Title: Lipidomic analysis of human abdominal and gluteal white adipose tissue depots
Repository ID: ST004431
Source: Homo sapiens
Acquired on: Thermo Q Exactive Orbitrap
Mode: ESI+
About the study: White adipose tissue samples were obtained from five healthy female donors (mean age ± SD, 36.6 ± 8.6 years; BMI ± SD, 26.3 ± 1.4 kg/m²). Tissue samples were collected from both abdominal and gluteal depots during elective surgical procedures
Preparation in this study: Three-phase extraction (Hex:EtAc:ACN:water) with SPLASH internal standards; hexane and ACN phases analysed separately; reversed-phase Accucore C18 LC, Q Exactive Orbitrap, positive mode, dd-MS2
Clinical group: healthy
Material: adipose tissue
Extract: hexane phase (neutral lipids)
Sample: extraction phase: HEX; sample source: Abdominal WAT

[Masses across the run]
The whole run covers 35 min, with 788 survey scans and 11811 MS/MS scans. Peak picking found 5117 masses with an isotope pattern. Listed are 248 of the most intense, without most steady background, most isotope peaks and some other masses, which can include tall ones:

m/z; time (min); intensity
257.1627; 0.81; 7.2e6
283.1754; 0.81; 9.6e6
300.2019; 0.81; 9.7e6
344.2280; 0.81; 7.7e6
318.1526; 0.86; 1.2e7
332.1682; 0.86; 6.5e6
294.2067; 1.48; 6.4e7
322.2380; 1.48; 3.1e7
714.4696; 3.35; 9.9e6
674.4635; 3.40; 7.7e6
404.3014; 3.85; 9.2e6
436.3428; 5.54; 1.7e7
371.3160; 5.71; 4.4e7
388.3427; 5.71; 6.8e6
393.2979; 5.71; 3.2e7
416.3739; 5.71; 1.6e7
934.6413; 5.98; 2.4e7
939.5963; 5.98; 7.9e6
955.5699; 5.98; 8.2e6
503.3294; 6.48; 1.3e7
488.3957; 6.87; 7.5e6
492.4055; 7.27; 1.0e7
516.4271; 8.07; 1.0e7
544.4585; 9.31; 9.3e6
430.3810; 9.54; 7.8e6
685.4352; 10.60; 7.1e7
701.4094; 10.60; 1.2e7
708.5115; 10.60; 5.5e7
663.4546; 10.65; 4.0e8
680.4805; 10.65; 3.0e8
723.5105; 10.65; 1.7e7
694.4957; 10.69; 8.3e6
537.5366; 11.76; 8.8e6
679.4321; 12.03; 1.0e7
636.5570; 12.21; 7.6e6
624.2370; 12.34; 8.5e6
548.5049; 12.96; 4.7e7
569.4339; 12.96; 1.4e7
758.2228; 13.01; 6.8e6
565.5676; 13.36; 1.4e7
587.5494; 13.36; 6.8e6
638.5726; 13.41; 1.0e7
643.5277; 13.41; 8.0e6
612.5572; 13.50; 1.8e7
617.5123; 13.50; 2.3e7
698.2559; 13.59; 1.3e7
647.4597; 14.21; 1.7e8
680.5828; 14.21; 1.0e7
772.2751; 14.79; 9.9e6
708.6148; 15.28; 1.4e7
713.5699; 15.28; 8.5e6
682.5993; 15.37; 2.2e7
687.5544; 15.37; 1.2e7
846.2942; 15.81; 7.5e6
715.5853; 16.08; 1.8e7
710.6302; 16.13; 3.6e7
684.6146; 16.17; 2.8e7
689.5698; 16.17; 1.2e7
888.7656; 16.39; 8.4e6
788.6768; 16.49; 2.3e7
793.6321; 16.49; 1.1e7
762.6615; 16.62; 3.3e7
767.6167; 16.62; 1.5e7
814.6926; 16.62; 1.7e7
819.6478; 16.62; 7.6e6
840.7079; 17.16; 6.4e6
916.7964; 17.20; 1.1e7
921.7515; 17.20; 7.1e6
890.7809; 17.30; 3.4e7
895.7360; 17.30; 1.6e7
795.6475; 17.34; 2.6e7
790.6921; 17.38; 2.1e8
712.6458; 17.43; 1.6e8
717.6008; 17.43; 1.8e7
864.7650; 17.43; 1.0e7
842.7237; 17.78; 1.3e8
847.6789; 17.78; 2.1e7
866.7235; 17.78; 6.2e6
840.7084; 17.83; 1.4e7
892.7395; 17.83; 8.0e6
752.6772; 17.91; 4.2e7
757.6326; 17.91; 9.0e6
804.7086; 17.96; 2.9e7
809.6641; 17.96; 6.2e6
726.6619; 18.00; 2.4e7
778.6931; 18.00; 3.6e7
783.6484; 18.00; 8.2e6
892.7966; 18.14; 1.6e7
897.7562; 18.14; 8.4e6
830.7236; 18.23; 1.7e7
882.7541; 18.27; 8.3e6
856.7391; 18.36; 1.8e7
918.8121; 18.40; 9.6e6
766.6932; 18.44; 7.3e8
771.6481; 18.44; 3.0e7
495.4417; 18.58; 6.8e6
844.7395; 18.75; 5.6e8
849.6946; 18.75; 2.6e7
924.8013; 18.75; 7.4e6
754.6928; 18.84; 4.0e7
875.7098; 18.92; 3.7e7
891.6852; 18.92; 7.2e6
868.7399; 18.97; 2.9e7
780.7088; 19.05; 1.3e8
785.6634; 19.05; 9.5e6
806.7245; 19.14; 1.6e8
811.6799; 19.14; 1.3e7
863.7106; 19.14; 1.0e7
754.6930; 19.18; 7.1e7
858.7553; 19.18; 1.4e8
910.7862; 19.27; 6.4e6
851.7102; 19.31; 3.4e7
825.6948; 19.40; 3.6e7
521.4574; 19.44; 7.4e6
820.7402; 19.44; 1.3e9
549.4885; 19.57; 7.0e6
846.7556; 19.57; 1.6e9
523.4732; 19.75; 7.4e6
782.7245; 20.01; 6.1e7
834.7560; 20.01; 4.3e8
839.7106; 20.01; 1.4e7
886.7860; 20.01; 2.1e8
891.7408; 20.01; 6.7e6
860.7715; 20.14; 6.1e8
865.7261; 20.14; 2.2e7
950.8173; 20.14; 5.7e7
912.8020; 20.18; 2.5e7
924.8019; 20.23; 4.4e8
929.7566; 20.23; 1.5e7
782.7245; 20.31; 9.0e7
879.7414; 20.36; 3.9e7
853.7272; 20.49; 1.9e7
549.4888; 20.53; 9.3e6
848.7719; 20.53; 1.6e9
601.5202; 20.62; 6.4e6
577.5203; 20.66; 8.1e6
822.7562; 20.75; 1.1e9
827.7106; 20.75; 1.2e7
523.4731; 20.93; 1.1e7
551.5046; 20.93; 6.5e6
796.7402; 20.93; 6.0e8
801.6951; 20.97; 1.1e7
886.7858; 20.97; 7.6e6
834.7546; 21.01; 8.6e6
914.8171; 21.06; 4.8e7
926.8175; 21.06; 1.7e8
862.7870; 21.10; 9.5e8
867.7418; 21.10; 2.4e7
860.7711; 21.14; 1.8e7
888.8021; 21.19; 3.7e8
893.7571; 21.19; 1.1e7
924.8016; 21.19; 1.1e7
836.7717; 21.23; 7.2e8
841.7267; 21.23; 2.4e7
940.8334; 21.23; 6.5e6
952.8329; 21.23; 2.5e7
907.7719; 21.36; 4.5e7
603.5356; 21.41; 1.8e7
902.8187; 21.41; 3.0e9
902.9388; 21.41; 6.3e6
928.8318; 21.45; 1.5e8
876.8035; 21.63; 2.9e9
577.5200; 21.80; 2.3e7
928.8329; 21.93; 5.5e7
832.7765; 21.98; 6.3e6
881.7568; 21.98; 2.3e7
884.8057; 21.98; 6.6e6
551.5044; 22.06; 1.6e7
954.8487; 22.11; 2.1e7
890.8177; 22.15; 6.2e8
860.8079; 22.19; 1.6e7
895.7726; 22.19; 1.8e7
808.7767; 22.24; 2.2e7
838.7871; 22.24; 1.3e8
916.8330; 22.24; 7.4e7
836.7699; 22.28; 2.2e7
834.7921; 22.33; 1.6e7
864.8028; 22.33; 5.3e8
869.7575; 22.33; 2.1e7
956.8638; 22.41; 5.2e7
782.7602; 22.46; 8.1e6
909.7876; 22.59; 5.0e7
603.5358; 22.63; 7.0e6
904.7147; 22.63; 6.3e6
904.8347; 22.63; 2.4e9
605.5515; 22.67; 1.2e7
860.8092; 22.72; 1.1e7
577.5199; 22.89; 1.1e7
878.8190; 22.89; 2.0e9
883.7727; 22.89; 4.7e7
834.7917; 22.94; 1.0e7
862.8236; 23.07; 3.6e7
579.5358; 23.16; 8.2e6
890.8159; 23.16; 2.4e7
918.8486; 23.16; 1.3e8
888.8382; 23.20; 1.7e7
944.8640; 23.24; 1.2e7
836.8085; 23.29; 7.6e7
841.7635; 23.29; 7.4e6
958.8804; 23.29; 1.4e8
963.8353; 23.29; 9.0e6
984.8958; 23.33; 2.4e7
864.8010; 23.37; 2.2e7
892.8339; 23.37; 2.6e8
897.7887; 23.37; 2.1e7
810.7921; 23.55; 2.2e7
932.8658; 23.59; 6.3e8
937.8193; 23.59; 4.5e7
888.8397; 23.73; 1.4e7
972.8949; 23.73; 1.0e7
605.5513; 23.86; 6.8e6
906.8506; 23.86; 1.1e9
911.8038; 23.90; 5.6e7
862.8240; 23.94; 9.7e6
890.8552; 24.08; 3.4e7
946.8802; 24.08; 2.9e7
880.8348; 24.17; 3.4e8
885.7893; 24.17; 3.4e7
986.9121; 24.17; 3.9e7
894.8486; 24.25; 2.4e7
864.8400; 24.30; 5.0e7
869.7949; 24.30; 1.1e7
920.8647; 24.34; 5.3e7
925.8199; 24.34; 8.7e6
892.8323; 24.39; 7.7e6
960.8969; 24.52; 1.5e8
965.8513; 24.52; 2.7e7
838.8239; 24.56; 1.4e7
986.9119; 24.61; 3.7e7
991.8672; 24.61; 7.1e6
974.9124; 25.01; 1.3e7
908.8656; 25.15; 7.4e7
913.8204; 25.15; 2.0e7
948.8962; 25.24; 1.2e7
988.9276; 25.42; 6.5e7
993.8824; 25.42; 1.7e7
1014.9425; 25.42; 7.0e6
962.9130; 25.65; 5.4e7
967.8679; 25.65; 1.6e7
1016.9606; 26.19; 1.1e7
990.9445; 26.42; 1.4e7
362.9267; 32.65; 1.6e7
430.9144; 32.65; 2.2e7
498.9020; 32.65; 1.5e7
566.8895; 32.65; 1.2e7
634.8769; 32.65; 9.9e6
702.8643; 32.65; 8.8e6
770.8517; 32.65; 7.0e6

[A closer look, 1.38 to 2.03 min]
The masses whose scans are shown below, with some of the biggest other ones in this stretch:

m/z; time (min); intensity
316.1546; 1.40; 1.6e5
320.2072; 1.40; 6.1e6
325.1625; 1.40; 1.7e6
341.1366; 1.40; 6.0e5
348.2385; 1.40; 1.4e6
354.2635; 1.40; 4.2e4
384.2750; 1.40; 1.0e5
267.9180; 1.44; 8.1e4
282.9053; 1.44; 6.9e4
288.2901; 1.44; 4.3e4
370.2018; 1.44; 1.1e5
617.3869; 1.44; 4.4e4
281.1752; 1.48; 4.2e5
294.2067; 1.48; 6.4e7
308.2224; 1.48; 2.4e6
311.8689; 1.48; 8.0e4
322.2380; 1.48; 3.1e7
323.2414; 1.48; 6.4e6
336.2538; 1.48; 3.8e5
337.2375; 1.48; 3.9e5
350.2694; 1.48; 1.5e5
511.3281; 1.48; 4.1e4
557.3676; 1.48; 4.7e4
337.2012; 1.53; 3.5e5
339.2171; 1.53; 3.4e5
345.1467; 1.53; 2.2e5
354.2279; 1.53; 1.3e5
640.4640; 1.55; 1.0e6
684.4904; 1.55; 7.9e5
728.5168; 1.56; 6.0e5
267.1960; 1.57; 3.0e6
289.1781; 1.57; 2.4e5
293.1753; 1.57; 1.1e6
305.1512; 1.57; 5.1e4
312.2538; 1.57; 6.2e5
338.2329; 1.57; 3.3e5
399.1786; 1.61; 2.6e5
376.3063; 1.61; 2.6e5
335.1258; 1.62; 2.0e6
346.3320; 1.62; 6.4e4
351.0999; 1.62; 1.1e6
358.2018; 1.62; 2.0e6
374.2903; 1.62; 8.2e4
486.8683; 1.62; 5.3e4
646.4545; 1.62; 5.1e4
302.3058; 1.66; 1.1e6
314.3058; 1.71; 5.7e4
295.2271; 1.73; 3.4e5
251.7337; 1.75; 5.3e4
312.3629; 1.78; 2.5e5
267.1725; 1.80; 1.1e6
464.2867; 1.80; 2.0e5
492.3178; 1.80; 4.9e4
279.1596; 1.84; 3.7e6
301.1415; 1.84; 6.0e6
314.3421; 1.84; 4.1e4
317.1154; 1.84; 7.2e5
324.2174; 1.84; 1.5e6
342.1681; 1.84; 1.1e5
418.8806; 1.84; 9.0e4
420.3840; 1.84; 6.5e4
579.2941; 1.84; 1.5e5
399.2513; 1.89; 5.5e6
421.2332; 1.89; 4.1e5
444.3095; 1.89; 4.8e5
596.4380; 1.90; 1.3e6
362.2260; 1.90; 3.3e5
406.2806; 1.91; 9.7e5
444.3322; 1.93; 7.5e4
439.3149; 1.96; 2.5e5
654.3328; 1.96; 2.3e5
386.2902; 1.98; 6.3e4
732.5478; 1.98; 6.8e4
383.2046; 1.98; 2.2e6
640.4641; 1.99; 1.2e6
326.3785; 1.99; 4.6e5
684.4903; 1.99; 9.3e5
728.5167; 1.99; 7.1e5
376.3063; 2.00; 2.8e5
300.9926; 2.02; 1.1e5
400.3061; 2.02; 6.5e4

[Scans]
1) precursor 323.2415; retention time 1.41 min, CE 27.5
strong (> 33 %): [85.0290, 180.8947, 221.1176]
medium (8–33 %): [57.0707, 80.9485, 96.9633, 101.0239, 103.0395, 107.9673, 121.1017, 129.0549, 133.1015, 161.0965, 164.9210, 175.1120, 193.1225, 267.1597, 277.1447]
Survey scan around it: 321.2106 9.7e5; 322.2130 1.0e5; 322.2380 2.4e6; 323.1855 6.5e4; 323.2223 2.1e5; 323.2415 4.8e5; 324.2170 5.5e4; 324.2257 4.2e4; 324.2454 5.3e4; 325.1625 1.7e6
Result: Ion formula probably C19H32NO3+. What was isolated is the M+1 isotope of that ion. Estimated probability 0.69.

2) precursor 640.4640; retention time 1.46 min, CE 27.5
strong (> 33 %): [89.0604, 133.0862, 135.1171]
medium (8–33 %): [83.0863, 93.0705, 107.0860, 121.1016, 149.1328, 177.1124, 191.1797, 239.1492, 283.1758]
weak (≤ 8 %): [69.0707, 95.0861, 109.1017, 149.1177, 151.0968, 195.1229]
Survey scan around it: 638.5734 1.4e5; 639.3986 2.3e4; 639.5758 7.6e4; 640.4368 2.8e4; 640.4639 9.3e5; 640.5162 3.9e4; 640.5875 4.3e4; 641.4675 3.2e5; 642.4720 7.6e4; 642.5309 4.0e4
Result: Ion formula probably C32H66NO11+. This spectrum alone may not be enough to confirm it. Estimated probability 0.79.
Annotated peaks:
  69.0707 C5H9+
  83.0863 C6H11+
  89.0604 C4H9O2+
  93.0705 C7H9+
  95.0861 C7H11+
  107.0860 C8H11+
  109.1017 C8H13+
  133.0862 C6H13O3+
  149.1177 C7H17O3+
  149.1328 C11H17+
  151.0968 C6H15O4+
  177.1124 C8H17O4+
  191.1797 C14H23+
  195.1229 C8H19O5+
  239.1492 C10H23O6+
  283.1758 C12H27O7+

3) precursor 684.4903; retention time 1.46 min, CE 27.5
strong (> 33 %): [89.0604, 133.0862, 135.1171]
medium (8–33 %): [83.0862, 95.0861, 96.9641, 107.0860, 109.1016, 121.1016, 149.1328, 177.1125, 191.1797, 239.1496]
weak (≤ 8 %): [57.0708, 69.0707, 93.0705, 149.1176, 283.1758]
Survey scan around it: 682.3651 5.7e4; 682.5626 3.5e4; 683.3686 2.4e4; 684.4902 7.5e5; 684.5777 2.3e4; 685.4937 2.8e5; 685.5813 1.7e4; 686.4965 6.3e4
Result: Ion C34H70NO12+, likely [M+NH4]+ of C34H66O12; structure open. Estimated probability 0.70.
Structure candidates for C34H66O12 [M+NH4]+, most likely first:
  35% CC(C)CC(C)(C#CC(C)(CC(C)C)OCCOCCOCCOCCOCCO)OCCOCCOCCOCCOCCO
  65% something else
Annotated peaks:
  57.0708 C4H9+
  69.0707 C5H9+
  83.0862 C6H11+
  89.0604 C4H9O2+
  93.0705 C7H9+
  95.0861 C7H11+
  107.0860 C8H11+
  109.1016 C8H13+
  133.0862 C6H13O3+
  149.1176 C7H17O3+
  149.1328 C11H17+
  177.1125 C8H17O4+
  191.1797 C14H23+
  239.1496 C10H23O6+
  283.1758 C12H27O7+

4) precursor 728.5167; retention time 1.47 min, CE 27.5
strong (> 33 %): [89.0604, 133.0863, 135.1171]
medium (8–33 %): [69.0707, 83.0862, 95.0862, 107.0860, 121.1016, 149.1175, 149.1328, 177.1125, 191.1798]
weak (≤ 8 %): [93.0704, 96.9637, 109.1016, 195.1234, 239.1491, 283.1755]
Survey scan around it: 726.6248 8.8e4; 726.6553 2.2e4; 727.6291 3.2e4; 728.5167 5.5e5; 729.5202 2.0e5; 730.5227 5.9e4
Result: Ion formula probably C36H74NO13+. This spectrum alone may not be enough to confirm it. Estimated probability 0.81.
Structure candidates for C36H70O13 [M+NH4]+, most likely first:
  12% CCCCCCCCCC(=O)OCCOCCOCCOCCOCCOCCOCCOCCOCCOCCOC(=O)CCCCC
  8% CCCCC(CC)C(=O)OCCOCCOCCOCCOCCOCCOCCOCCOCCOCCOC(=O)C(CC)CCCC
  4% CCCCCCCC(=O)OCCOCCOCCOCCOCCOCCOCCOCCOCCOCCOC(=O)C(CC)CCCC
  76% something else
Annotated peaks:
  69.0707 C5H9+
  83.0862 C6H11+
  89.0604 C4H9O2+
  93.0704 C7H9+
  95.0862 C7H11+
  107.0860 C8H11+
  109.1016 C8H13+
  133.0863 C6H13O3+
  149.1175 C7H17O3+
  149.1328 C11H17+
  177.1125 C8H17O4+
  191.1798 C14H23+
  195.1234 C8H19O5+
  283.1755 C12H27O7+

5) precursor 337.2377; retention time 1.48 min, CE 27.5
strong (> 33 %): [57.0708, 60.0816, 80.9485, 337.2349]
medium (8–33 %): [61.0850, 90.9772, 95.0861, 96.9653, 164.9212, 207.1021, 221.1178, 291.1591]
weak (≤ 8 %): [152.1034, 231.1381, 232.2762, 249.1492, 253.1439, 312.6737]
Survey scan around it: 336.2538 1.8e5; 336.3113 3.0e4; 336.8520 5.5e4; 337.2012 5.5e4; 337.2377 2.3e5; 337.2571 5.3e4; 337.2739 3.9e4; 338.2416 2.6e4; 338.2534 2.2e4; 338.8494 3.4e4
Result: Low-mass fragments fit 95.0861 C7H11+, 60.0816 C3H10N+.

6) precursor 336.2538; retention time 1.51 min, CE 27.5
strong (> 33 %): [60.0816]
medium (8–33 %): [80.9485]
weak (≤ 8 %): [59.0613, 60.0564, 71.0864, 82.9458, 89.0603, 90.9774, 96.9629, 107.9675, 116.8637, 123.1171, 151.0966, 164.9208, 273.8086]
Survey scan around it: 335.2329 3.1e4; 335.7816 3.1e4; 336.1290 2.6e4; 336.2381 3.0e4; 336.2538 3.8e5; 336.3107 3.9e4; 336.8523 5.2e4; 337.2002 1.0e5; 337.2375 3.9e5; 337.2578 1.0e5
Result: Ion formula probably C20H34NO3+. Estimated probability 0.78.
Annotated peaks:
  60.0816 C3H10N+

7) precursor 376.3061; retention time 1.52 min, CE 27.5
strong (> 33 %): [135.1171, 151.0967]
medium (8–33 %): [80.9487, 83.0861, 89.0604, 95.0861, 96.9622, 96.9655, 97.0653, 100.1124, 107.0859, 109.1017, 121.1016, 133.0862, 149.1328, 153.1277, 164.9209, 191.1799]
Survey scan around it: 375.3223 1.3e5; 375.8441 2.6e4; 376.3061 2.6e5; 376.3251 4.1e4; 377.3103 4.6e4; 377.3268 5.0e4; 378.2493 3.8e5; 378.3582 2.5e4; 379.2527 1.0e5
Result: Ion formula probably C20H42NO5+. Estimated probability 0.67.
Annotated peaks:
  83.0861 C6H11+
  95.0861 C7H11+
  97.0653 C6H9O+
  107.0859 C8H11+
  109.1017 C8H13+
  149.1328 C11H17+
  151.0967 C6H15O4+
  153.1277 C10H17O+
  191.1799 C14H23+

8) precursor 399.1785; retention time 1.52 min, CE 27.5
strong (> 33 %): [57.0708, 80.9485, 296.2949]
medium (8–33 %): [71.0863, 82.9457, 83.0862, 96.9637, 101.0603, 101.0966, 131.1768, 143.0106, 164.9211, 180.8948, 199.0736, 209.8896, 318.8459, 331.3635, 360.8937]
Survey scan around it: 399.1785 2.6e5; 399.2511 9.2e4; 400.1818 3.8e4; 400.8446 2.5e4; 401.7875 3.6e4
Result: Composition C18H32KO7+; not identified further. This ion alone may not settle the call. Some main peaks are unassigned, so the spectrum may be mixed.

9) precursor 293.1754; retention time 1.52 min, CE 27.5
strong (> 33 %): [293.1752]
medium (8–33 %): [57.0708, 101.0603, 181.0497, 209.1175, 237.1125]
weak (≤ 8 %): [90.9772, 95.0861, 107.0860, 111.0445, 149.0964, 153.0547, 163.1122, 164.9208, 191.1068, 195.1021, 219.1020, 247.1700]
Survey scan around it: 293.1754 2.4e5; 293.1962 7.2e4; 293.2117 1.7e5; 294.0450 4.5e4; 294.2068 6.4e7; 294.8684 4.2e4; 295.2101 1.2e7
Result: Mass differences fit C4H8 to 237.1125. Low-mass fragments fit 163.1122 C11H15O+, 149.0964 C10H13O+, 111.0445 C6H7O2+, 107.0860 C8H11+, 101.0603 C5H9O2+, 95.0861 C7H11+. The spectrum may be mixed.

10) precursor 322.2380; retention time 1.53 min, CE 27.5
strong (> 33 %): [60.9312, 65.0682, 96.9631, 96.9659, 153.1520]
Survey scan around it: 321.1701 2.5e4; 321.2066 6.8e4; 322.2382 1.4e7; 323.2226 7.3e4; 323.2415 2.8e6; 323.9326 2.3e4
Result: Ion formula probably C19H32NO3+. Some main peaks are unassigned, so the spectrum may be mixed.

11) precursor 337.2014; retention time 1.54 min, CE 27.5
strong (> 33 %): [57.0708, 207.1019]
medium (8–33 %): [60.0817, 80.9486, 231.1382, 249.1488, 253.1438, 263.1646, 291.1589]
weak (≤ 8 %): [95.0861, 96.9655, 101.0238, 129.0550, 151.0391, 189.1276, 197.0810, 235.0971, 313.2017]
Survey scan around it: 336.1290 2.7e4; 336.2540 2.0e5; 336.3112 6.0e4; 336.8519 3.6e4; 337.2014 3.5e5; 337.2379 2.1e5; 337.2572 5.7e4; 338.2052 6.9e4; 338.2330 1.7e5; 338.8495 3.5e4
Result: Ion formula probably C19H29O5+. Estimated probability 0.64.
Annotated peaks:
  57.0708 C4H9+
  101.0238 C4H5O3+
  189.1276 C13H17O+ (loss of C6H12O4)
  197.0810 C10H13O4+ (loss of C9H16O)
  207.1019 C12H15O3+ (loss of C7H14O2)
  231.1382 C15H19O2+ (loss of C4H10O3)
  235.0971 C13H15O4+ (loss of C6H14O)
  249.1488 C15H21O3+ (loss of C4H8O2)
  253.1438 C14H21O4+ (loss of C5H8O)
  263.1646 C16H23O3+ (loss of C3H6O2)

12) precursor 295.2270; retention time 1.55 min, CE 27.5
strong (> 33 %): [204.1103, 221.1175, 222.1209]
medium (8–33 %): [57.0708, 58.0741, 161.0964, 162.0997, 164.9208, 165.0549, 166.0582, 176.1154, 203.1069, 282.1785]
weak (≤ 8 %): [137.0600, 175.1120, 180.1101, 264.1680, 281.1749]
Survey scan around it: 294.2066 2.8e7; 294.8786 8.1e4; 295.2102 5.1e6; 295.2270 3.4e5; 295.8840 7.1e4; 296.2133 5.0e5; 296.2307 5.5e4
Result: Composition C18H31O3+; not identified further. This scan alone may not settle the call. Some main peaks are unassigned, so the spectrum may be mixed. The spectrum may be mixed.

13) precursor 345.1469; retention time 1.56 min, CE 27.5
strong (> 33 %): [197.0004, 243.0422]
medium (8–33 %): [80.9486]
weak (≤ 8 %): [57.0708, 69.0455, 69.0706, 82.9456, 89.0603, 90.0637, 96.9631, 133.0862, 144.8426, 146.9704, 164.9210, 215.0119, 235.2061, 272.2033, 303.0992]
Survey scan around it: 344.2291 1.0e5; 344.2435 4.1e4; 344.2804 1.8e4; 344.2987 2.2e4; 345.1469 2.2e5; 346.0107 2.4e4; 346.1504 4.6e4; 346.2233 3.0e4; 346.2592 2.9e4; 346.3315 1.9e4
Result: Composition C21H22NaO3+; not identified further. This ion alone may not settle the call. Some main peaks are unassigned, so the spectrum may be mixed.

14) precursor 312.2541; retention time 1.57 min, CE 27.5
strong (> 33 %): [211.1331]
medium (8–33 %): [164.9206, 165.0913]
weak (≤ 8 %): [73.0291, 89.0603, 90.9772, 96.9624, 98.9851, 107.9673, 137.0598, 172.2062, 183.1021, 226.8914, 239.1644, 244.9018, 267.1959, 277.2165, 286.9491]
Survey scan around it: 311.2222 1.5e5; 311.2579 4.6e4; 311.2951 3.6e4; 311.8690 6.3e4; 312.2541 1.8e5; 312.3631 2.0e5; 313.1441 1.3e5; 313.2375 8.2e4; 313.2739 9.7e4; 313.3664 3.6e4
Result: Ion C18H34NO3+, likely [M+NH4]+ of C18H30O3; structure open. Estimated probability 0.78. The spectrum may be mixed.
Annotated peaks:
  165.0913 C10H13O2+
  172.2062 C11H26N+ (loss of C7H8O3)
  183.1021 C10H15O3+ (loss of C8H19N)
  211.1331 C12H19O3+ (loss of C6H15N)
  267.1959 C16H27O3+ (loss of C2H7N)

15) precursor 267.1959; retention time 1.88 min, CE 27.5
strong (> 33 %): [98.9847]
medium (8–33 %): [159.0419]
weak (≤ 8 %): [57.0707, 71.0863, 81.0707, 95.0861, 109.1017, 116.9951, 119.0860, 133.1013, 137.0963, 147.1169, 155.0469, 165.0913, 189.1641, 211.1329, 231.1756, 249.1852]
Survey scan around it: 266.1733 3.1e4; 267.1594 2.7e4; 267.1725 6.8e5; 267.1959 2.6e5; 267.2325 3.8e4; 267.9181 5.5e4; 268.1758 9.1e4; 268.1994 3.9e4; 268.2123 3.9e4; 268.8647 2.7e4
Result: Composition C16H27O3+; not identified further. Some main peaks are unassigned, so the spectrum may be mixed. The spectrum may be mixed.

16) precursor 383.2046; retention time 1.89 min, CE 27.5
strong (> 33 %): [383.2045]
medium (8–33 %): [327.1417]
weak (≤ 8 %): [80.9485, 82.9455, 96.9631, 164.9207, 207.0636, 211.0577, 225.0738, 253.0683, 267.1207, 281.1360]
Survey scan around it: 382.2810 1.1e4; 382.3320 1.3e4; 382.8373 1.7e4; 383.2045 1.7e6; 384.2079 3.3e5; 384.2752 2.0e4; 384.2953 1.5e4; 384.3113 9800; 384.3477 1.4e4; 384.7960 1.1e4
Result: Composition C18H32NaO7+; not identified further.

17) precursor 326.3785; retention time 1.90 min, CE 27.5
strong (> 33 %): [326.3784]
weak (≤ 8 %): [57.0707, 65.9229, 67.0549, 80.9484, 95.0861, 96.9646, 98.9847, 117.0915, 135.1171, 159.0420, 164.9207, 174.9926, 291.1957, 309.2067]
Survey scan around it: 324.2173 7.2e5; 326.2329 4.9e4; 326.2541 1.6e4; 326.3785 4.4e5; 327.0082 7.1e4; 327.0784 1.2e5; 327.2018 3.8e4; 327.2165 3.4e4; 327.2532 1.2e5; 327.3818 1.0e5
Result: Ion formula probably C22H48N+. This scan alone may not settle the call.

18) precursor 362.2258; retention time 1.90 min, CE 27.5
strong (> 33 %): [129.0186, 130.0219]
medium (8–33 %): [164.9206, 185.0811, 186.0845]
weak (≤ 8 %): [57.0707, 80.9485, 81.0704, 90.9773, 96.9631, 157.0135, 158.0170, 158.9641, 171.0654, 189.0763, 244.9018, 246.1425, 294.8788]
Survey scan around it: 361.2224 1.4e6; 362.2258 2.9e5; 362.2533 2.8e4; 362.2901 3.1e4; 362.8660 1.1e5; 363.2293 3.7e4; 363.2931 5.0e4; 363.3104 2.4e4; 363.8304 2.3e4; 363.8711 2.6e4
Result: [M+H]+ of C18H32O7, probably Tributyl citrate, CCCCOC(=O)CC(O)(CC(=O)OCCCC)C(=O)OCCCC. Estimated probability 0.77. Likely class: Carboxylic acids and derivatives. What was isolated is the M+1 isotope of that ion.

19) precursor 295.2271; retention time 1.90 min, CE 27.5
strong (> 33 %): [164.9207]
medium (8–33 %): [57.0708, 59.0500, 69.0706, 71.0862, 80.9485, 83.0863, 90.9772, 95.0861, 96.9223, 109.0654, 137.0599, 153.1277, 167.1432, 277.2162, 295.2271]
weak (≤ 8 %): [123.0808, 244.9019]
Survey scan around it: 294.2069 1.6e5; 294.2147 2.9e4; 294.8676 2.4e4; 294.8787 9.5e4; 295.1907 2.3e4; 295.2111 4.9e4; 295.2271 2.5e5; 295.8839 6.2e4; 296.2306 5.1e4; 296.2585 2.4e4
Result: Ion C18H31O3+, likely [M+H]+ of C18H30O3; structure open. Some main peaks are unassigned, so the spectrum may be mixed.

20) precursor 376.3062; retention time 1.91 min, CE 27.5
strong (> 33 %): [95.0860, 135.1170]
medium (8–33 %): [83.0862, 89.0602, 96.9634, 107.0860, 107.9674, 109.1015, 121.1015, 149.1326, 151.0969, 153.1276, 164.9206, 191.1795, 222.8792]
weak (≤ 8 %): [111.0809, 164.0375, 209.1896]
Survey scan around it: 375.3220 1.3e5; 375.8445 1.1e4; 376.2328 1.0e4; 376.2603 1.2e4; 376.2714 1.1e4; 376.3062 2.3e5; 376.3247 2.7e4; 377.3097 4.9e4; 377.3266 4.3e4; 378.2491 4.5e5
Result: Ion formula probably C20H42NO5+. Estimated probability 0.67.
Annotated peaks:
  83.0862 C6H11+
  95.0860 C7H11+
  107.0860 C8H11+
  109.1015 C8H13+
  111.0809 C7H11O+
  149.1326 C11H17+
  151.0969 C6H15O4+
  153.1276 C10H17O+
  191.1795 C14H23+

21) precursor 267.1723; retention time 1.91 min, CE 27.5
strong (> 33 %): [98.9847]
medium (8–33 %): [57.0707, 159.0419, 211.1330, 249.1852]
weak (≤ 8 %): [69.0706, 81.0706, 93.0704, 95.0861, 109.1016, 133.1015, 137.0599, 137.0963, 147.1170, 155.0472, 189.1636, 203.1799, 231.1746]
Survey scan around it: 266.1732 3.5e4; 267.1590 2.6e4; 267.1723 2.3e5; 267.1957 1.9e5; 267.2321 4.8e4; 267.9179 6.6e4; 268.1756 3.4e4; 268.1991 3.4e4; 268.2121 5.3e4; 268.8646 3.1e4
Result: [M+H]+ of C12H27O4P; best candidate, uncertain: Tributyl phosphate, CCCCOP(=O)(OCCCC)OCCCC. Estimated probability 0.58. Likely class: Organic phosphoric acids and derivatives. The spectrum may be mixed.
Structure candidates for C12H27O4P [M+H]+, most likely first:
  58% Tributyl phosphate, CCCCOP(=O)(OCCCC)OCCCC
  42% something else
Annotated peaks:
  57.0707 C4H9+
  69.0706 C5H9+
  81.0706 C6H9+
  93.0704 C7H9+
  95.0861 C7H11+
  98.9847 H4O4P+ (loss of C12H24)
  109.1016 C8H13+
  133.1015 C10H13+
  137.0963 C9H13O+
  147.1170 C11H15+
  155.0472 C4H12O4P+ (loss of C8H16)

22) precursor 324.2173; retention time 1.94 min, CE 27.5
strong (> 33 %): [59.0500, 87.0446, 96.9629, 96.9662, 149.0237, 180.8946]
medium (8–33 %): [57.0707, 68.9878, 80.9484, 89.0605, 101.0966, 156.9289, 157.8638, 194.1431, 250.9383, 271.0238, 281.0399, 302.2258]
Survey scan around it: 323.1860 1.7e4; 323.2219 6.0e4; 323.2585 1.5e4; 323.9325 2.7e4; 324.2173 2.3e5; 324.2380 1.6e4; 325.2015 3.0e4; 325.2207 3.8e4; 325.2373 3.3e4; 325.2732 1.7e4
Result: Ion formula probably C18H30NO4+. Some main peaks are unassigned, so the spectrum may be mixed.

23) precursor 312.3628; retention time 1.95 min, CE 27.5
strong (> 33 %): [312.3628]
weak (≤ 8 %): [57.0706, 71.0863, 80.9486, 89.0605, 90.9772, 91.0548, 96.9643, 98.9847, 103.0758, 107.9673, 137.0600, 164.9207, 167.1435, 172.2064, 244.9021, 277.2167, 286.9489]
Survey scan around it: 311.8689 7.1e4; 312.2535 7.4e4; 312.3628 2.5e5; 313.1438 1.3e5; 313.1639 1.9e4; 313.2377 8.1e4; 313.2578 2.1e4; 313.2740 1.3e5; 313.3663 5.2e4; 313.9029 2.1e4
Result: Ion formula probably C21H46N+. This spectrum alone may not be enough to confirm it.

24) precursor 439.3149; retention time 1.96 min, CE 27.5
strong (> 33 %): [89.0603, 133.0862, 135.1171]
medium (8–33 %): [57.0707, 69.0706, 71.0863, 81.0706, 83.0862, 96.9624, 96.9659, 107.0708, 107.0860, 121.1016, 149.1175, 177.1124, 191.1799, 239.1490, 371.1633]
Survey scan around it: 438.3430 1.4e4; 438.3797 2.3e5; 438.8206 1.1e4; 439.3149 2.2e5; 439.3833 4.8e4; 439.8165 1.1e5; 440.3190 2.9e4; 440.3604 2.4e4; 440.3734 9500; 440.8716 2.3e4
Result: Ion formula probably C22H44N2NaO5+. This ion alone may not settle the call. Estimated probability 0.88.
Annotated peaks:
  57.0707 C4H9+
  69.0706 C5H9+
  71.0863 C5H11+
  81.0706 C6H9+
  83.0862 C6H11+
  107.0708 C4H11O3+
  107.0860 C8H11+
  149.1175 C7H17O3+
  191.1799 C14H23+

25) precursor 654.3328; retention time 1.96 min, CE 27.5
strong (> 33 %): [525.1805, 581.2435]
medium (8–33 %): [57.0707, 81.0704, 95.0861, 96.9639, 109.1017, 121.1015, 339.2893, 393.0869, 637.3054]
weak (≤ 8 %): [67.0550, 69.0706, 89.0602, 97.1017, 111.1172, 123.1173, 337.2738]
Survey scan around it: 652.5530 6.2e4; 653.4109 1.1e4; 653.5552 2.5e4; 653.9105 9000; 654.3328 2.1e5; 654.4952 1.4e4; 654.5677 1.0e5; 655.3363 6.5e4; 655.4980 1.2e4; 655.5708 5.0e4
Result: Ion formula probably C33H54NO8P2+. This spectrum alone may not be enough to confirm it.

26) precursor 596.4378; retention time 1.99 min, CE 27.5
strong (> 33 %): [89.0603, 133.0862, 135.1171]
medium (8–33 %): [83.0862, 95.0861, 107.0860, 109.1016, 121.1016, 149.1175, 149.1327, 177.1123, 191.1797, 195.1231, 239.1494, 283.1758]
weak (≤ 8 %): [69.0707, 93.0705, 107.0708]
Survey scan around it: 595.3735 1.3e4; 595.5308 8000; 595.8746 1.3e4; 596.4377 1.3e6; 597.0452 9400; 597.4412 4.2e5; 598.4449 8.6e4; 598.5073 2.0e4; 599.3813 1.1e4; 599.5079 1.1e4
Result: Ion formula probably C30H62NO10+. Estimated probability 0.52.
Annotated peaks:
  69.0707 C5H9+
  83.0862 C6H11+
  89.0603 C4H9O2+
  93.0705 C7H9+
  95.0861 C7H11+
  107.0708 C4H11O3+
  107.0860 C8H11+
  109.1016 C8H13+
  133.0862 C6H13O3+
  149.1175 C7H17O3+
  149.1327 C11H17+
  177.1123 C8H17O4+
  191.1797 C14H23+
  195.1231 C8H19O5+
  239.1494 C10H23O6+
  283.1758 C12H27O7+

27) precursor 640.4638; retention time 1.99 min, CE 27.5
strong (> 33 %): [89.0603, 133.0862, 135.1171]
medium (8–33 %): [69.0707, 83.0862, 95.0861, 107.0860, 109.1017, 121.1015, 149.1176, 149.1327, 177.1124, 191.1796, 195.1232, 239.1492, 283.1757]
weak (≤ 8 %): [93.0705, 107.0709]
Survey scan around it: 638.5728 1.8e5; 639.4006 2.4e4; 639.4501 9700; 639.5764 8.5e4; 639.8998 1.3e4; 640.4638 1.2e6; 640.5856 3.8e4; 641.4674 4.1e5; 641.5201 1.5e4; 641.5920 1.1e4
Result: Ion formula probably C32H66NO11+. This spectrum alone may not be enough to confirm it. Estimated probability 0.79.
Annotated peaks:
  69.0707 C5H9+
  83.0862 C6H11+
  89.0603 C4H9O2+
  93.0705 C7H9+
  95.0861 C7H11+
  107.0709 C4H11O3+
  107.0860 C8H11+
  109.1017 C8H13+
  133.0862 C6H13O3+
  149.1176 C7H17O3+
  149.1327 C11H17+
  177.1124 C8H17O4+
  191.1796 C14H23+
  195.1232 C8H19O5+
  239.1492 C10H23O6+
  283.1757 C12H27O7+

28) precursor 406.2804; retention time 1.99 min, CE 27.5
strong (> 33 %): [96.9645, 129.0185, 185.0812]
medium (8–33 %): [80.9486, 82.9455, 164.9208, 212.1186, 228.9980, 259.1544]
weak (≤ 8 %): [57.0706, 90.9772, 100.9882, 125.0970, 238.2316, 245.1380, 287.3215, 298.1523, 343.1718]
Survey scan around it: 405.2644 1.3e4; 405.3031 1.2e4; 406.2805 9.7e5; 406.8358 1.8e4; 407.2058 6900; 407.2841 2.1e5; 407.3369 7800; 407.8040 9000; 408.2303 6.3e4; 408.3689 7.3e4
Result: Ion C20H40NO7+, likely [M+NH4]+ of C20H36O7; structure open. This scan alone may not settle the call. Estimated probability 0.89.
Structure candidates for C20H36O7 [M+NH4]+, most likely first:
  16% CCCCCCOC(=O)C(O)(CC(=O)OCCCC)CC(=O)OCCCC
  9% CCCCCCOC(=O)CC(O)(CC(=O)OCCCC)C(=O)OCCCC (in silico)
  75% something else
Annotated peaks:
  57.0706 C4H9+
  100.9882 C3HO4+
  125.0970 C8H13O+
  129.0185 C5H5O4+
  185.0812 C9H13O4+
  259.1544 C13H23O5+ (loss of C7H17NO2)

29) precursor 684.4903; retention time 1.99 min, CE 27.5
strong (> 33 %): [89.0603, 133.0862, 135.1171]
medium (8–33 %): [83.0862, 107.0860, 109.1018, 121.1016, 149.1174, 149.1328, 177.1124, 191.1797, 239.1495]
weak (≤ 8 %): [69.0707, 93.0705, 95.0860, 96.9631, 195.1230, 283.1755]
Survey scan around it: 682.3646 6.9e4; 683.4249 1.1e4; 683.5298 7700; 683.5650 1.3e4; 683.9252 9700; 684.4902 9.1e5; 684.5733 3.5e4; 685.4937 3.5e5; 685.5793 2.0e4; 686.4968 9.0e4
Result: Ion C34H70NO12+, likely [M+NH4]+ of C34H66O12; structure open. Estimated probability 0.70.
Structure candidates for C34H66O12 [M+NH4]+, most likely first:
  35% CC(C)CC(C)(C#CC(C)(CC(C)C)OCCOCCOCCOCCOCCO)OCCOCCOCCOCCOCCO
  65% something else
Annotated peaks:
  69.0707 C5H9+
  83.0862 C6H11+
  89.0603 C4H9O2+
  93.0705 C7H9+
  95.0860 C7H11+
  107.0860 C8H11+
  109.1018 C8H13+
  133.0862 C6H13O3+
  149.1174 C7H17O3+
  149.1328 C11H17+
  177.1124 C8H17O4+
  191.1797 C14H23+
  195.1230 C8H19O5+
  239.1495 C10H23O6+

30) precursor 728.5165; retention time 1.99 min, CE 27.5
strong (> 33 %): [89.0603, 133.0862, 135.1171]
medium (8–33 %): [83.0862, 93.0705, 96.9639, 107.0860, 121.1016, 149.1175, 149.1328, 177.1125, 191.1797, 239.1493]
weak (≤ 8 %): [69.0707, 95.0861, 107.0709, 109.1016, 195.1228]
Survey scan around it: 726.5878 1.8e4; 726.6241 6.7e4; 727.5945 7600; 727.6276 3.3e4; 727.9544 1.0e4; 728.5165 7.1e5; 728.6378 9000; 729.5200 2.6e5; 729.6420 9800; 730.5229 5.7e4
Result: Ion formula probably C36H74NO13+. This spectrum alone may not be enough to confirm it. Estimated probability 0.81.
Structure candidates for C36H70O13 [M+NH4]+, most likely first:
  12% CCCCCCCCCC(=O)OCCOCCOCCOCCOCCOCCOCCOCCOCCOCCOC(=O)CCCCC
  8% CCCCC(CC)C(=O)OCCOCCOCCOCCOCCOCCOCCOCCOCCOCCOC(=O)C(CC)CCCC
  4% CCCCCCCC(=O)OCCOCCOCCOCCOCCOCCOCCOCCOCCOCCOC(=O)C(CC)CCCC
  76% something else
Annotated peaks:
  69.0707 C5H9+
  83.0862 C6H11+
  89.0603 C4H9O2+
  93.0705 C7H9+
  95.0861 C7H11+
  107.0709 C4H11O3+
  107.0860 C8H11+
  109.1016 C8H13+
  133.0862 C6H13O3+
  149.1175 C7H17O3+
  149.1328 C11H17+
  177.1125 C8H17O4+
  191.1797 C14H23+
  195.1228 C8H19O5+
  239.1493 C10H23O6+

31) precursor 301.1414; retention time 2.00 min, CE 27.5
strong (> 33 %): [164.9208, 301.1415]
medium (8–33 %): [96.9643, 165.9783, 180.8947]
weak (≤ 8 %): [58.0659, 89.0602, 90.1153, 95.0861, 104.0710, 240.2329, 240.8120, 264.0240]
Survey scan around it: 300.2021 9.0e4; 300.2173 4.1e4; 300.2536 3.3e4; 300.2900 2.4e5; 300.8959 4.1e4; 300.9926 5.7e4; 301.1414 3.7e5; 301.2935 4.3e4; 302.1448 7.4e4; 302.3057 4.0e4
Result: Composition C16H22NaO4+; not identified further. This ion alone may not settle the call.

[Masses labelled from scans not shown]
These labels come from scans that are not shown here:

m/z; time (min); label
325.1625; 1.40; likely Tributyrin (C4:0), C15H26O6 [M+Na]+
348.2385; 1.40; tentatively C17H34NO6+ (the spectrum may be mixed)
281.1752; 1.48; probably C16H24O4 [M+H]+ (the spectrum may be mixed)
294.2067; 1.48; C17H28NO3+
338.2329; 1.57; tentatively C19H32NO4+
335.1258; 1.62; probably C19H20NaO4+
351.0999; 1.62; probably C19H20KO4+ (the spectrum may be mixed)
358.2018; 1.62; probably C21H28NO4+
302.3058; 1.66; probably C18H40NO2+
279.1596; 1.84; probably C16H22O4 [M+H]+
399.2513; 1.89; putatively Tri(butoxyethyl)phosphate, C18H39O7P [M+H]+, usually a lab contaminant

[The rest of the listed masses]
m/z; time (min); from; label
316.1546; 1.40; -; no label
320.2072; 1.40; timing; probably [M+NH4]+ of the molecule that gives 325.1625 (likely Tributyrin (C4:0))
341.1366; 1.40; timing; probably [M+K]+ of the molecule that gives 325.1625 (likely Tributyrin (C4:0))
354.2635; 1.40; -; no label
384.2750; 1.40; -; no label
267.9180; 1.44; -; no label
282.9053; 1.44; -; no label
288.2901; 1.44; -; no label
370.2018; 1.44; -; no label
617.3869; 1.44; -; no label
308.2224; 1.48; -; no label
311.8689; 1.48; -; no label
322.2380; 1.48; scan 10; tentatively C19H32NO3+ (the spectrum may be mixed)
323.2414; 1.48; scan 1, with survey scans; probably an isotope peak of 322.2380
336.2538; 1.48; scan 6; tentatively C20H34NO3+
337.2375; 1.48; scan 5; no label
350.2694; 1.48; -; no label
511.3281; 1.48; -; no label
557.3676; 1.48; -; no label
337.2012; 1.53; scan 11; tentatively C19H29O5+
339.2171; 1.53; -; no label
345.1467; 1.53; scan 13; probably C21H22NaO3+ (the spectrum may be mixed)
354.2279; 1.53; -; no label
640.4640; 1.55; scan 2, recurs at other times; tentatively C32H66NO11+ (perhaps background, or a peak's tail)
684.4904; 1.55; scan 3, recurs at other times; probably C34H66O12 [M+NH4]+ (perhaps background, or a peak's tail)
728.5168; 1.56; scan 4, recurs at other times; tentatively C36H74NO13+ (perhaps background, or a peak's tail)
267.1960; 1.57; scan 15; probably C16H27O3+ (the spectrum may be mixed), which with 289.1781 and 305.1512 fits [M+H]+ of C16H26O3
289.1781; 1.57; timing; probably [M+Na]+ of the molecule that gives 267.1960 (C16H26O3)
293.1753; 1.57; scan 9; no label
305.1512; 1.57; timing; probably [M+K]+ of the molecule that gives 267.1960 (C16H26O3)
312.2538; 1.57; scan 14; probably C18H30O3 [M+NH4]+ (the spectrum may be mixed)
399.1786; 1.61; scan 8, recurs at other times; probably C18H32KO7+ (the spectrum may be mixed) (perhaps background, or a peak's tail)
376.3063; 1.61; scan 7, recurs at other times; tentatively C20H42NO5+ (perhaps background, or a peak's tail)
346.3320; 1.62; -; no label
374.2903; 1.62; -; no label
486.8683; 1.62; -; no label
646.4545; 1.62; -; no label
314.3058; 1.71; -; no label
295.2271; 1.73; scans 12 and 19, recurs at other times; probably C18H30O3 [M+H]+ (the spectrum may be mixed) (perhaps background, or a peak's tail)
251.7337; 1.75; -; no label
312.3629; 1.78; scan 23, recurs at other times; tentatively C21H46N+ (perhaps background, or a peak's tail)
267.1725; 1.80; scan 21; tentatively Tributyl phosphate, C12H27O4P [M+H]+ (the spectrum may be mixed), usually a lab contaminant
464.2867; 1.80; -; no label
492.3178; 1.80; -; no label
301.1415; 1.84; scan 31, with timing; probably [M+Na]+ of the molecule that gives 279.1596 (C16H22O4)
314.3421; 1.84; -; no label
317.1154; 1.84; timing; probably [M+K]+ of the molecule that gives 279.1596 (C16H22O4)
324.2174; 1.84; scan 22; tentatively C18H30NO4+ (the spectrum may be mixed)
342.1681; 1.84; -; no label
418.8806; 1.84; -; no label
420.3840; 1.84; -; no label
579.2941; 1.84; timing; probably [2M+Na]+ of the molecule that gives 279.1596 (C16H22O4)
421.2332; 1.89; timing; probably [M+Na]+ of the molecule that gives 399.2513 (putatively Tri(butoxyethyl)phosphate), usually a lab contaminant
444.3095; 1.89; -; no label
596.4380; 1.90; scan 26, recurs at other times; tentatively C30H62NO10+ (perhaps background, or a peak's tail)
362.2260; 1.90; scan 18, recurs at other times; perhaps an isotope peak of C18H33O7+ (perhaps background, or a peak's tail)
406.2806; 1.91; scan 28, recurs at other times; probably C20H36O7 [M+NH4]+ (perhaps background, or a peak's tail)
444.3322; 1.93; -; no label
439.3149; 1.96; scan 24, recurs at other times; tentatively C22H44N2NaO5+ (perhaps background, or a peak's tail)
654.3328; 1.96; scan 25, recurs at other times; tentatively C33H54NO8P2+ (perhaps background, or a peak's tail)
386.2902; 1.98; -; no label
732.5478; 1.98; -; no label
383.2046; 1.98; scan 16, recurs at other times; probably C18H32NaO7+ (perhaps background, or a peak's tail)
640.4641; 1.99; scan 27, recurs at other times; tentatively C32H66NO11+ (perhaps background, or a peak's tail)
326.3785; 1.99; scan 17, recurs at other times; tentatively C22H48N+ (perhaps background, or a peak's tail)
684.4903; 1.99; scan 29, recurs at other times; probably C34H66O12 [M+NH4]+ (perhaps background, or a peak's tail)
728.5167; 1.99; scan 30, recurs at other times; tentatively C36H74NO13+ (perhaps background, or a peak's tail)
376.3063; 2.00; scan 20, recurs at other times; tentatively C20H42NO5+ (perhaps background, or a peak's tail)
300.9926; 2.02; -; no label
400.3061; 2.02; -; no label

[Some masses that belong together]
- At 1.40 min, 3 masses probably come from one molecule, likely Tributyrin (C4:0) (C15H26O6): 325.1625 [M+Na]+, 320.2072 [M+NH4]+ and 341.1366 [M+K]+.
- At 1.57 min, 3 masses probably come from one molecule, C16H26O3: 267.1960 [M+H]+, 289.1781 [M+Na]+ and 305.1512 [M+K]+.
- At 1.84 min, 4 masses probably come from one molecule, C16H22O4: 279.1596 [M+H]+, 301.1415 [M+Na]+, 317.1154 [M+K]+ and 579.2941 [2M+Na]+.
- At 1.89 min, 2 masses probably come from one molecule, putatively Tri(butoxyethyl)phosphate (C18H39O7P), usually a lab contaminant: 399.2513 [M+H]+ and 421.2332 [M+Na]+.